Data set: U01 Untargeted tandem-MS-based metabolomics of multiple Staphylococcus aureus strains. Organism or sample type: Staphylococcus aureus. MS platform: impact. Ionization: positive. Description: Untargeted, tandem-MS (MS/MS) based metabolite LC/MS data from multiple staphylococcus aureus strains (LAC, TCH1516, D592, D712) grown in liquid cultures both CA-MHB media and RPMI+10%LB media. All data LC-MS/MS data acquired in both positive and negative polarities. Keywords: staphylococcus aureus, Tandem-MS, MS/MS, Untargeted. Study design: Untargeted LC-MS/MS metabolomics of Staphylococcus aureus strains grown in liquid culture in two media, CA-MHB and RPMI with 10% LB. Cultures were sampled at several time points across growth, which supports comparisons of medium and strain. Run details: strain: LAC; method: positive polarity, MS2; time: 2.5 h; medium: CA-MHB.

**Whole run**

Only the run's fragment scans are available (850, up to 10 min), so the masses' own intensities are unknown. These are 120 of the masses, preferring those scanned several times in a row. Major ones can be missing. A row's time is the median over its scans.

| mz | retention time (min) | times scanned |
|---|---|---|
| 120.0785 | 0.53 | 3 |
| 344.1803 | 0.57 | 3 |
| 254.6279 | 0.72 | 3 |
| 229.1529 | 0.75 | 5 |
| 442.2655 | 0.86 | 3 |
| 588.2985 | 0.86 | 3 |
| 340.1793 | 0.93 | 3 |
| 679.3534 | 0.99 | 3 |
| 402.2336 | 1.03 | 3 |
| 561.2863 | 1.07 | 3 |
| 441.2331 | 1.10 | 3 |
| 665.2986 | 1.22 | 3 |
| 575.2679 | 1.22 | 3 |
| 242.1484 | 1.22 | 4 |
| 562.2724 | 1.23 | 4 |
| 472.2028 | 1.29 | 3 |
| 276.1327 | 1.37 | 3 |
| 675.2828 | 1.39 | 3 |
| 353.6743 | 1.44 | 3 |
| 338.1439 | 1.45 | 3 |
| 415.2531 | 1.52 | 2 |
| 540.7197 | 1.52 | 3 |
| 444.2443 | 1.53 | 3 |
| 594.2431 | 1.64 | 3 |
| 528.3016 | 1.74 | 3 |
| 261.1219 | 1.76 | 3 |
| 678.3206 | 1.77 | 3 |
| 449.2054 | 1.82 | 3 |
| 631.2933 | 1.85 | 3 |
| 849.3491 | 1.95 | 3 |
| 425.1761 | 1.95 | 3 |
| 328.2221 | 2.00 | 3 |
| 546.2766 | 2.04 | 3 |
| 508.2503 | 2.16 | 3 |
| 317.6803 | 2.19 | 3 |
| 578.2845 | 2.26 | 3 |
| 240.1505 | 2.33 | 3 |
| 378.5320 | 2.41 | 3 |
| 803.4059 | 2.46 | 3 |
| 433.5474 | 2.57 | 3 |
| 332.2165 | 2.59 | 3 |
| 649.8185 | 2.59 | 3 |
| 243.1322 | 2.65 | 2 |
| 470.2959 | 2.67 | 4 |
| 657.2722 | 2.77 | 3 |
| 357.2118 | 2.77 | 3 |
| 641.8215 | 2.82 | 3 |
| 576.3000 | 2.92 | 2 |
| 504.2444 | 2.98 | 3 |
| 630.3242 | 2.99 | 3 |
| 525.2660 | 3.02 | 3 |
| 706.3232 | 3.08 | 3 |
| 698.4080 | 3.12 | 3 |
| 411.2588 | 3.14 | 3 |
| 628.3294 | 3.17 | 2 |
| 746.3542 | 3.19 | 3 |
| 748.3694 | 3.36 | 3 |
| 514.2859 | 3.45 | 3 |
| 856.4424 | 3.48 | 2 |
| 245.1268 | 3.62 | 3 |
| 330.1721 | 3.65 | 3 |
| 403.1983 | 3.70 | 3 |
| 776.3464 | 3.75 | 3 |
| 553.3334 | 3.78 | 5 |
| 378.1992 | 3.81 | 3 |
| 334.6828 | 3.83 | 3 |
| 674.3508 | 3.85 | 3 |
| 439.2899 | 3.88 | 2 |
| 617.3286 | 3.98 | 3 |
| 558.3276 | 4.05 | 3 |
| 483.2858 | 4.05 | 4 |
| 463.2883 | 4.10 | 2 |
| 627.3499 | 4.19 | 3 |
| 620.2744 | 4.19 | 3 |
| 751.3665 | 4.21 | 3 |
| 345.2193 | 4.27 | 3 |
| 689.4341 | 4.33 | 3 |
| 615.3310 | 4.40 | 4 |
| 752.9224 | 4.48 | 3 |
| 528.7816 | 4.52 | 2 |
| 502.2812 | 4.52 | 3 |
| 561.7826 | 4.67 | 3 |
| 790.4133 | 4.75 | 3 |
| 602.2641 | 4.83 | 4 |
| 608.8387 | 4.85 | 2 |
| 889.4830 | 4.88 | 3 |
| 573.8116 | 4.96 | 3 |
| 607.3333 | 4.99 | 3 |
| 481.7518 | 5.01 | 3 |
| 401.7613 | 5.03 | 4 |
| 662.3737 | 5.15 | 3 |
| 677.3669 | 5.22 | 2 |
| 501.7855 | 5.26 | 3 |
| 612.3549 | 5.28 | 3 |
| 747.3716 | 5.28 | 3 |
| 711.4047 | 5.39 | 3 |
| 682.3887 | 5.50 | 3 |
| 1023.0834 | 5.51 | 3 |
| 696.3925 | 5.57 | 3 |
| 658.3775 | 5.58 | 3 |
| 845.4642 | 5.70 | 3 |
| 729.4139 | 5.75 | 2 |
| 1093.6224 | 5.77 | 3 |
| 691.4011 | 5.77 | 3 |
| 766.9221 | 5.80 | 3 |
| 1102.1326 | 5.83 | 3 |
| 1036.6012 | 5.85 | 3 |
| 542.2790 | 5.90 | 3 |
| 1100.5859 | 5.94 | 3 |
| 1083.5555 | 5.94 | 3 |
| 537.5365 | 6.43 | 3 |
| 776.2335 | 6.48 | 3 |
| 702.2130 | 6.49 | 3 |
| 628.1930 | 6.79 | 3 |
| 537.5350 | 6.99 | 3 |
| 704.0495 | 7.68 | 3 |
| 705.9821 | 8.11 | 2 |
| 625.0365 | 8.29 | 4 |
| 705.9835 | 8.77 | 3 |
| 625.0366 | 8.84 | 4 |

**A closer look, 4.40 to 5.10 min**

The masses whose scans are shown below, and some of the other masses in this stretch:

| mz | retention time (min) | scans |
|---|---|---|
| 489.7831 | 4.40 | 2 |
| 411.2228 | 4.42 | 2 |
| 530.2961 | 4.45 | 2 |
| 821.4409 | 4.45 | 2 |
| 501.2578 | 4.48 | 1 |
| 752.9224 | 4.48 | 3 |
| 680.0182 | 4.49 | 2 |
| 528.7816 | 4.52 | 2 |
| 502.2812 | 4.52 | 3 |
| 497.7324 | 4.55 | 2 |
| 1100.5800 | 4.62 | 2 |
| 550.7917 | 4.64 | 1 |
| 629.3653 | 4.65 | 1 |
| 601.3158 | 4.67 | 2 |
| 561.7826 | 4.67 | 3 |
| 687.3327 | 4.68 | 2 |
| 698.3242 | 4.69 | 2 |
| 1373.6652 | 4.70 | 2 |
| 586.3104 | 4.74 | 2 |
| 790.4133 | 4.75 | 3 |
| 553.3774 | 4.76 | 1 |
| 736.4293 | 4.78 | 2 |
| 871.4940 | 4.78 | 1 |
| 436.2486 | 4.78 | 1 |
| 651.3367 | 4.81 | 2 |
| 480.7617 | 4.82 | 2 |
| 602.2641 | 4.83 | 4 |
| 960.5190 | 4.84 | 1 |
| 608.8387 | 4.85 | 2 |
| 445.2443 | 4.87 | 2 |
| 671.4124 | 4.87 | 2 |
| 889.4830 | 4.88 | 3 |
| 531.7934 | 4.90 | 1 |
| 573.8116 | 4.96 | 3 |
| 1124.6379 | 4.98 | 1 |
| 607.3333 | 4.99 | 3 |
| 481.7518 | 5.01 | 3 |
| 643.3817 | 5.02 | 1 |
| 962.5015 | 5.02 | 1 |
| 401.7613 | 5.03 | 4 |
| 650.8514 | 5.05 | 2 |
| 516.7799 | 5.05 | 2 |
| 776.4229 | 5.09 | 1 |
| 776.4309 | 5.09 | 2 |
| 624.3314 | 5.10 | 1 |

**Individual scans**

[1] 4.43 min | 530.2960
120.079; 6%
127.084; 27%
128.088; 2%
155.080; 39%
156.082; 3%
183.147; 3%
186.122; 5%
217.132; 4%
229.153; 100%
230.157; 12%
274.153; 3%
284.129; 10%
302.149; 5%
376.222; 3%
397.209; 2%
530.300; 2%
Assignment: Likely formula C27H39N5O6 ([M+H]+, ion C27H40N5O6+). Estimated probability 0.97. Likely class: Polypeptides.
Candidates for C27H39N5O6 [M+H]+, with the chance of each: CCC(C)C(NC(=O)C1CCCN1C(=O)C(Cc1ccccc1)NC(=O)C1CCCN1C(=O)CN)C(=O)O 0.49; CC(C)CC(NC(=O)C1CCCN1C(=O)C(Cc1ccccc1)NC(=O)C1CCCN1C(=O)CN)C(=O)O 0.21; none of these 0.30
Peaks: 120.079 C8H10N+; 186.122 C8H16N3O2+; 229.153 C11H21N2O3+; 284.129 C17H18NO3+; 302.149 C16H20N3O3+; 530.300 C27H40N5O6+ precursor

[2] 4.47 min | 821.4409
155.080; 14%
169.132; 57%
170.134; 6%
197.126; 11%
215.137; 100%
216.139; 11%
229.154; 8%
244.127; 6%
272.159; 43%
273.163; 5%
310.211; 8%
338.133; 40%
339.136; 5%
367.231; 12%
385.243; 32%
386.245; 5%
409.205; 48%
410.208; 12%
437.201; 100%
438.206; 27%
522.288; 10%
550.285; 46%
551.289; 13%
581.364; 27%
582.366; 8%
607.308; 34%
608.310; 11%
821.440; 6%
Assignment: Likely formula C38H60N8O12 ([M+H]+, ion C38H61N8O12+). Estimated probability 0.93.
Candidates for C38H60N8O12 [M+H]+, with the chance of each: CC(C)CC(NC(=O)C(NC(=O)C1CCCN1C(=O)C(CCC(=O)O)NC(=O)C1CCC(=O)N1)C(C)C)C(=O)NCC(=O)N1CCCC1C(=O)NC(C(=O)O)C(C)C (in silico) 0.20; none of these 0.80
Peaks: 155.080 C7H11N2O2+; 169.132 C9H17N2O+; 215.137 C10H19N2O3+; 229.154 C11H21N2O3+; 310.211 C16H28N3O3+; 821.440 C38H61N8O12+ precursor

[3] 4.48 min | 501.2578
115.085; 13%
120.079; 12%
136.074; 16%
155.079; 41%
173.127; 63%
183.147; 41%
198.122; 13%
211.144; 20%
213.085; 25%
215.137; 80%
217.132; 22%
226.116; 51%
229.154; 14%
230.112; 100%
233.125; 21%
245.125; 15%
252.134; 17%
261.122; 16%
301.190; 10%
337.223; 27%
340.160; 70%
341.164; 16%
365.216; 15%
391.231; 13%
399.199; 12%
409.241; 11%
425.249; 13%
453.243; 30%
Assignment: Low-mass fragments fit 115.085 C5H11N2O+. No formula scored well. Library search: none.

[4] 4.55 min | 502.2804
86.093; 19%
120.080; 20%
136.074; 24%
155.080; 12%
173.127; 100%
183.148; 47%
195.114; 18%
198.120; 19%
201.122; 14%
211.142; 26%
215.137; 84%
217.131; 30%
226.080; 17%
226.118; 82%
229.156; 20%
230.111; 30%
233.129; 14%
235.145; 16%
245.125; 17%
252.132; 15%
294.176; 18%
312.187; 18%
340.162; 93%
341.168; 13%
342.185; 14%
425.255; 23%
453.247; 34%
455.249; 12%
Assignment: No formula scored well. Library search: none.

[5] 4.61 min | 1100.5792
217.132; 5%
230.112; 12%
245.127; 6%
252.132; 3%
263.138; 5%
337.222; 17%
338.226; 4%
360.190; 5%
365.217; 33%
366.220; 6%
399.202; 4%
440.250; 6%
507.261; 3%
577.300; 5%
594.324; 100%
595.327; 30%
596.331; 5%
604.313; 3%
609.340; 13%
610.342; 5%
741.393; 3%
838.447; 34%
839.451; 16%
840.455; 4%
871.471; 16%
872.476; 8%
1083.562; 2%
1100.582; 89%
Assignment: The ion is C55H78N11O13+. Estimated probability 0.98.
Peaks: 217.132 C13H17N2O+; 245.127 C14H17N2O2+; 263.138 C14H19N2O3+; 1100.582 C55H78N11O13+ precursor

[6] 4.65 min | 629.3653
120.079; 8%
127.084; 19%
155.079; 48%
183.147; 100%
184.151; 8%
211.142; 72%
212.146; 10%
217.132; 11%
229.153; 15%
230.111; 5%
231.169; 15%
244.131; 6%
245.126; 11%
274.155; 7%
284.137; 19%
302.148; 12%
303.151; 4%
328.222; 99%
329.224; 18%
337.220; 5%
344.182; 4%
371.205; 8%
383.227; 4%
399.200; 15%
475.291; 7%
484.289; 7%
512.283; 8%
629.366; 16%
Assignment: [M+H]+ of C32H48N6O7; a weak lead is CCC(C)C(NC(=O)C1CCCN1C(=O)C(Cc1ccccc1)NC(=O)C1CCCN1C(=O)CN)C(=O)NC(C(=O)O)C(C)C or something close to it. Estimated probability 0.52. Likely class: Polypeptides.
Candidates for C32H48N6O7 [M+H]+, with the chance of each: CCC(C)C(NC(=O)C1CCCN1C(=O)C(Cc1ccccc1)NC(=O)C1CCCN1C(=O)CN)C(=O)NC(C(=O)O)C(C)C 0.42; CC(C)CC(NC(=O)C1CCCN1C(=O)C(Cc1ccccc1)NC(=O)C1CCCN1C(=O)CN)C(=O)NC(C(=O)O)C(C)C (in silico) 0.07; none of these 0.51
Peaks: 183.147 C10H19N2O+; 211.142 C11H19N2O2+; 217.132 C13H17N2O+; 229.153 C11H21N2O3+; 231.169 C11H23N2O3+; 244.131 C15H18NO2+; 245.126 C14H17N2O2+; 274.155 C15H20N3O2+; 284.137 C16H18N3O2+; 302.148 C16H20N3O3+; 328.222 C16H30N3O4+; 383.227 C18H31N4O5+; 399.200 C21H27N4O4+; 512.283 C27H38N5O5+ (C5H11NO2 lost); 629.366 C32H49N6O7+ precursor

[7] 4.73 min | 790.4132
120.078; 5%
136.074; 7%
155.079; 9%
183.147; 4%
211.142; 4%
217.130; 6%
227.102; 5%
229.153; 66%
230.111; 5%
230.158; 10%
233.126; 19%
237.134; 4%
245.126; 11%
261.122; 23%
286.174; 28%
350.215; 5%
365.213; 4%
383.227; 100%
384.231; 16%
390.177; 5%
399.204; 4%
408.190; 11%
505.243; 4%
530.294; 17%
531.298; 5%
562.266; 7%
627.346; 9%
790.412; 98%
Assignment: Likely CCC(C)C(NC(=O)C1CCCN1C(=O)CNC(=O)C1CCCN1C(=O)C(Cc1ccccc1)NC(=O)C1CCCN1C(=O)C(N)Cc1ccc(O)cc1)C(=O)O or a close isomer (C41H55N7O9, [M+H]+). Estimated probability 0.71.
Peaks: 183.147 C10H19N2O+; 229.153 C11H21N2O3+; 261.122 C14H17N2O3+; 562.266 C30H36N5O6+; 790.412 C41H56N7O9+ precursor

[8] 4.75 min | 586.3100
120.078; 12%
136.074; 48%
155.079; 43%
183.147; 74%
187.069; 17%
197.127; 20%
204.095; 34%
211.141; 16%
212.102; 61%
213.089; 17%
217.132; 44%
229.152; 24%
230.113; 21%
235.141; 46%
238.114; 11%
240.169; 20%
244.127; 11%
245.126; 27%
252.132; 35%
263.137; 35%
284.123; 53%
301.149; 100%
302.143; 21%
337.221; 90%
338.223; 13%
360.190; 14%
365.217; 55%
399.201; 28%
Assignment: Tentative composition C26H44N5O10+. This spectrum alone may not be enough to confirm it. Estimated probability 0.55.
Peaks: 136.074 C8H10NO+; 187.069 C7H11N2O4+; 197.127 C10H17N2O2+; 204.095 C7H14N3O4+; 211.141 C6H19N4O4+; 212.102 C9H14N3O3+; 213.089 C14H13O2+; 217.132 C13H17N2O+; 229.152 C11H21N2O3+; 230.113 C9H16N3O4+; 238.114 C6H16N5O5+; 240.169 C12H22N3O2+; 244.127 C10H18N3O4+; 252.132 C12H18N3O3+; 263.137 C14H19N2O3+; 284.123 C12H18N3O5+; 360.190 C19H26N3O4+; 399.201 C20H31O8+ (C6H13N5O2 lost)

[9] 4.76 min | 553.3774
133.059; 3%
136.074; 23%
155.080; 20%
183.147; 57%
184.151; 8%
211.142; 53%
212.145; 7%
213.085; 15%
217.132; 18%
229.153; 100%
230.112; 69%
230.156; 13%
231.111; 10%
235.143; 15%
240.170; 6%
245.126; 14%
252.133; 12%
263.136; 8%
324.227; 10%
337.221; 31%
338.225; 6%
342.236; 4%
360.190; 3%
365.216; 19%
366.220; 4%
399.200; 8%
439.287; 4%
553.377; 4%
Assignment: Likely formula C28H49N5O6 ([M+H]+, ion C28H50N5O6+). What was isolated is the M+1 isotope of that ion. Estimated probability 0.83.

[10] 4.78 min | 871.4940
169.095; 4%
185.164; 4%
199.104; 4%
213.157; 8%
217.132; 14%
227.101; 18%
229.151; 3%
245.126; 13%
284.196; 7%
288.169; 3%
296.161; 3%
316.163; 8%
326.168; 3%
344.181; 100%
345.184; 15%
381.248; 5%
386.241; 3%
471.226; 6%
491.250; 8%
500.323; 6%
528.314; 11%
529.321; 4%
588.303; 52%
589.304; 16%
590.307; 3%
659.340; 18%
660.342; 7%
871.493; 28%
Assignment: Likely formula C43H66N8O11 ([M+H]+, ion C43H67N8O11+). Estimated probability 0.76.
Peaks: 217.132 C13H17N2O+; 284.196 C14H26N3O3+; 316.163 C17H22N3O3+; 871.493 C43H67N8O11+ precursor

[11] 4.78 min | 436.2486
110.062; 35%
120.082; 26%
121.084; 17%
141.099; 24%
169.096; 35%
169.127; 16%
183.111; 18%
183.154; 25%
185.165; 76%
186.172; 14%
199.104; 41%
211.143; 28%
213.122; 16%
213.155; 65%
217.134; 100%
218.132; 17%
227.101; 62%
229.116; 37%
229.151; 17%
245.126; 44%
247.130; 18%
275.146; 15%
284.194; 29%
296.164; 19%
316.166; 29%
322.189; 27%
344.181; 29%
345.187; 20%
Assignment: Mass differences fit C3H9NO2 to 345.187. Low-mass fragments fit 121.084 C5H13O3+. No formula scored well. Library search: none.

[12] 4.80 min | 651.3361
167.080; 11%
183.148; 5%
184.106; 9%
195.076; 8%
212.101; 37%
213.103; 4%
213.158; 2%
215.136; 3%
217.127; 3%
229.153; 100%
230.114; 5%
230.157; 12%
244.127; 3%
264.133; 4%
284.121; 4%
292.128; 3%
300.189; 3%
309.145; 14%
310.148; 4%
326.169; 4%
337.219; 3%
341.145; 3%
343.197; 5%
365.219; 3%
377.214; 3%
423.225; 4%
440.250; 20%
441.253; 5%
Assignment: Likely formula C30H46N6O10 ([M+H]+, ion C30H47N6O10+). This scan alone may not settle the call. Estimated probability 0.89.
Peaks: 167.080 C8H11N2O2+; 183.148 C10H19N2O+; 195.076 C9H11N2O3+; 212.101 C9H14N3O3+; 229.153 C11H21N2O3+; 264.133 C13H18N3O3+

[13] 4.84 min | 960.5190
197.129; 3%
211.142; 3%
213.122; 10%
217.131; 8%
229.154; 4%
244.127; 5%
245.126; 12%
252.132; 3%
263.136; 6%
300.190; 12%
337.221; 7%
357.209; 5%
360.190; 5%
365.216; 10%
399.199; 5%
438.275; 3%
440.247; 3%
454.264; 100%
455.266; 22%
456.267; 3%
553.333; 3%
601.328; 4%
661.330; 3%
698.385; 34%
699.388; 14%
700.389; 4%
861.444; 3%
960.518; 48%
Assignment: Likely formula C49H69N9O11 ([M+H]+, ion C49H70N9O11+). Estimated probability 0.87.
Peaks: 213.122 C10H17N2O3+; 229.154 C11H21N2O3+; 960.518 C49H70N9O11+ precursor

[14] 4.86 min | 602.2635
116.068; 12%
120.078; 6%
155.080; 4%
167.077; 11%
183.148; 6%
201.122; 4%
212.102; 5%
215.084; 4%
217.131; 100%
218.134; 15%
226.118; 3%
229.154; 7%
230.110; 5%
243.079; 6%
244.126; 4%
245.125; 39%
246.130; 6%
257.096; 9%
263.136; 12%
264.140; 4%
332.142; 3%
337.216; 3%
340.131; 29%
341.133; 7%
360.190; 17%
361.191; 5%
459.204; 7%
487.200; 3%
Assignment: Likely formula C29H39N5O7S ([M+H]+, ion C29H40N5O7S+). Estimated probability 0.95.
Candidates for C29H39N5O7S [M+H]+, with the chance of each: CSCCC(NC(=O)C1CCC(=O)N1)C(=O)N1CCCC1C(=O)NC(Cc1ccccc1)C(=O)N1CCCC1C(=O)O (in silico) 0.22; none of these 0.78
Peaks: 183.148 C10H19N2O+; 212.102 C9H14N3O3+; 217.131 C13H17N2O+; 229.154 C11H21N2O3+; 244.126 C5H18N5O6+; 263.136 C14H19N2O3+; 340.131 C15H22N3O4S+

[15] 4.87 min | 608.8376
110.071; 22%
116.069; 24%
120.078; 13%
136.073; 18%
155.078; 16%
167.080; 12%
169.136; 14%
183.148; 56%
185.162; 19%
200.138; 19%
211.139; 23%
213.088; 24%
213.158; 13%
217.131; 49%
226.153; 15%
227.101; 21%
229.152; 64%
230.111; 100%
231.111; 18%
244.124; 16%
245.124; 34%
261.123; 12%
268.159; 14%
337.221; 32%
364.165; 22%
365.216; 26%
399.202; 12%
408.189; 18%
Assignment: Low-mass fragments fit 116.069 C5H10NO2+. No formula scored well. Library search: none.

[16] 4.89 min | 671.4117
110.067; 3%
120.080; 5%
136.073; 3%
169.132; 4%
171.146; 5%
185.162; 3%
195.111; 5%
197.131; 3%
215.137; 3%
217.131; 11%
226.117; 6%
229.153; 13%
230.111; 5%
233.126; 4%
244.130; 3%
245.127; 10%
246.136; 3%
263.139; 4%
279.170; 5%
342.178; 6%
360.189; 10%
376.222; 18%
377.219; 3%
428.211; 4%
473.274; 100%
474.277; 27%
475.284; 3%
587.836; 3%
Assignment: [M+H]+ of C35H54N6O7; a weak lead is CC(C)CC(NC(=O)C(Cc1ccccc1)NC(=O)C1CCCN1C(=O)C1CCCN1C(=O)C(NC(=O)C(N)C(C)C)C(C)C)C(=O)O or something close to it. Estimated probability 0.55.
Peaks: 120.080 C8H10N+; 169.132 C9H17N2O+; 195.111 C10H15N2O2+; 217.131 C13H17N2O+; 226.117 C10H16N3O3+; 229.153 C11H21N2O3+; 230.111 C9H16N3O4+; 245.127 C14H17N2O2+; 263.139 C14H19N2O3+; 279.170 C15H23N2O3+; 360.189 C19H26N3O4+; 428.211 C18H30N5O7+; 473.274 C25H37N4O5+ (C10H18N2O2 lost)

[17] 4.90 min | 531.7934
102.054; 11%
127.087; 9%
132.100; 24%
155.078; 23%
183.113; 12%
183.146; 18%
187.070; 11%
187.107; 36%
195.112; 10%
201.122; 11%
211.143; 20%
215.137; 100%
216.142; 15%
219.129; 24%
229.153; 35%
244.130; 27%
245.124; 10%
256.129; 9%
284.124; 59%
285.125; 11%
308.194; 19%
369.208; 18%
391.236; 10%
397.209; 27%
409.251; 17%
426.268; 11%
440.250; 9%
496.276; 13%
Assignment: Low-mass fragments fit 127.087 C6H11N2O+, 102.054 C4H8NO2+. No formula scored well. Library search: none.

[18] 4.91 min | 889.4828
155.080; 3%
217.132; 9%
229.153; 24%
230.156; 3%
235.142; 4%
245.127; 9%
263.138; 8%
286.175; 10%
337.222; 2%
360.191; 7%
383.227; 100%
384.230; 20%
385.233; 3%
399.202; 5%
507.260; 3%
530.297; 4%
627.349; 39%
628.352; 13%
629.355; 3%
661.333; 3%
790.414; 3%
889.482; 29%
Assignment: [M+H]+ of C46H64N8O10; a weak lead is CCC(C)C(NC(=O)C1CCCN1C(=O)CNC(=O)C1CCCN1C(=O)C(Cc1ccccc1)NC(=O)C1CCCN1C(=O)C(Cc1ccc(O)cc1)NC(=O)C(N)C(C)C)C(=O)O or something close to it. Estimated probability 0.51.
Candidates for C46H64N8O10 [M+H]+, with the chance of each: CCC(C)C(NC(=O)C1CCCN1C(=O)CNC(=O)C1CCCN1C(=O)C(Cc1ccccc1)NC(=O)C1CCCN1C(=O)C(Cc1ccc(O)cc1)NC(=O)C(N)C(C)C)C(=O)O 0.38; none of these 0.62
Peaks: 217.132 C13H17N2O+; 229.153 C11H21N2O3+; 245.127 C14H17N2O2+; 263.138 C14H19N2O3+; 889.482 C46H65N8O10+ precursor

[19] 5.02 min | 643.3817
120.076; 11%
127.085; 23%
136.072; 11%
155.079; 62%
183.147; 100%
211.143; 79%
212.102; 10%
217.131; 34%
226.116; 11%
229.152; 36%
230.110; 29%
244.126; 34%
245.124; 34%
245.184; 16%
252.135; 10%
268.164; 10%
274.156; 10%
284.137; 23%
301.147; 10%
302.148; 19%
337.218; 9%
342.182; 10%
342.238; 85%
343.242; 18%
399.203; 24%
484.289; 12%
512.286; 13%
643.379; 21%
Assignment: Likely formula C33H50N6O7 ([M+H]+, ion C33H51N6O7+). Estimated probability 0.82. Likely class: Polypeptides.
Candidates for C33H50N6O7 [M+H]+, with the chance of each: CCC(C)C(NC(=O)C(NC(=O)C1CCCN1C(=O)C(Cc1ccccc1)NC(=O)C1CCCN1C(=O)CN)C(C)CC)C(=O)O 0.09; CCC(C)C(NC(=O)C1CCCN1C(=O)C(Cc1ccccc1)NC(=O)C1CCCN1C(=O)CN)C(=O)NC(CC(C)C)C(=O)O 0.03; none of these 0.88
Peaks: 120.076 C3H10N3O2+; 183.147 C10H19N2O+; 211.143 C11H19N2O2+; 212.102 C9H14N3O3+; 229.152 C11H21N2O3+; 245.124 C9H17N4O4+; 245.184 C12H25N2O3+; 268.164 C13H22N3O3+; 274.156 C20H20N+; 284.137 C16H18N3O2+; 302.148 C16H20N3O3+; 342.238 C17H32N3O4+; 399.203 C21H27N4O4+; 643.379 C33H51N6O7+ precursor

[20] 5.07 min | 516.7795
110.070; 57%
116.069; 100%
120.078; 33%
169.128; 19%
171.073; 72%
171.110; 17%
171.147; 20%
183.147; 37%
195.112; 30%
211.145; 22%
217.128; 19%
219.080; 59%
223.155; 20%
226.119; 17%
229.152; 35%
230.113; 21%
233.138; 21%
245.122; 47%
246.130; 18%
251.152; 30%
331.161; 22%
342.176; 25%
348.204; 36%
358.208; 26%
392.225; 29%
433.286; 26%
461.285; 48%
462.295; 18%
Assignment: Low-mass fragments fit 116.069 C5H10NO2+. No formula scored well. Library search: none.

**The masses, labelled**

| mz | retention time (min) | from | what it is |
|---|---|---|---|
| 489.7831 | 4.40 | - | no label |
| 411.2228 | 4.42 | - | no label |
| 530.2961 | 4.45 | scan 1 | probably C27H39N5O6 [M+H]+ |
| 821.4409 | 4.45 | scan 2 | probably C38H60N8O12 [M+H]+ |
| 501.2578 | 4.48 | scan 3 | no label |
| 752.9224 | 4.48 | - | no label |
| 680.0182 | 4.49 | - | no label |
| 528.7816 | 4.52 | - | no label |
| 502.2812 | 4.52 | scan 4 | no label |
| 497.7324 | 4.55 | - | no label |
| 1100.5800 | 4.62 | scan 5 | C55H78N11O13+ |
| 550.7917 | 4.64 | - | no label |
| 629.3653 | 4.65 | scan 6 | tentatively CCC(C)C(NC(=O)C1CCCN1C(=O)C(Cc1ccccc1)NC(=O)C1CCCN1C(=O)CN)C(=O)NC(C(=O)O)C(C)C or an isomer, C32H48N6O7 [M+H]+ |
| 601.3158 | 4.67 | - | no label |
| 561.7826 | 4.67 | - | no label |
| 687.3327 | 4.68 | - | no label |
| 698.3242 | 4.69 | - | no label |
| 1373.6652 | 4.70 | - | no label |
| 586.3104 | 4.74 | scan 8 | tentatively C26H44N5O10+ |
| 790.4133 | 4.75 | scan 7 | likely CCC(C)C(NC(=O)C1CCCN1C(=O)CNC(=O)C1CCCN1C(=O)C(Cc1ccccc1)NC(=O)C1CCCN1C(=O)C(N)Cc1ccc(O)cc1)C(=O)O or an isomer, C41H55N7O9 [M+H]+ |
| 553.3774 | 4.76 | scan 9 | perhaps an isotope peak of C28H50N5O6+ |
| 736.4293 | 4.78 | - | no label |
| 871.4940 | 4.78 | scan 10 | probably C43H66N8O11 [M+H]+ |
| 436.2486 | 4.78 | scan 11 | no label |
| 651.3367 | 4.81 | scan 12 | probably C30H46N6O10 [M+H]+ |
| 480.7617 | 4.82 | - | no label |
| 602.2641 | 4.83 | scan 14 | probably C29H39N5O7S [M+H]+ |
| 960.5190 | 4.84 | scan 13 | probably C49H69N9O11 [M+H]+ |
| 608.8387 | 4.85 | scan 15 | no label |
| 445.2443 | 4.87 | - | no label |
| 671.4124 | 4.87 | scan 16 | tentatively CC(C)CC(NC(=O)C(Cc1ccccc1)NC(=O)C1CCCN1C(=O)C1CCCN1C(=O)C(NC(=O)C(N)C(C)C)C(C)C)C(=O)O or an isomer, C35H54N6O7 [M+H]+ |
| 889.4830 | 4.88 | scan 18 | tentatively CCC(C)C(NC(=O)C1CCCN1C(=O)CNC(=O)C1CCCN1C(=O)C(Cc1ccccc1)NC(=O)C1CCCN1C(=O)C(Cc1ccc(O)cc1)NC(=O)C(N)C(C)C)C(=O)O or an isomer, C46H64N8O10 [M+H]+ |
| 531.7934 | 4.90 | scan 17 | no label |
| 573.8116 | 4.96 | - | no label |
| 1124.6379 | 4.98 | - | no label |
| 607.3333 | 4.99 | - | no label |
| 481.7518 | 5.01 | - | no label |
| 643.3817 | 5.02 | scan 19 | probably C33H50N6O7 [M+H]+ |
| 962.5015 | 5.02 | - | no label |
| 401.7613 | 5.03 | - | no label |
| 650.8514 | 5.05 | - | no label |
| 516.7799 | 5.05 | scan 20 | no label |
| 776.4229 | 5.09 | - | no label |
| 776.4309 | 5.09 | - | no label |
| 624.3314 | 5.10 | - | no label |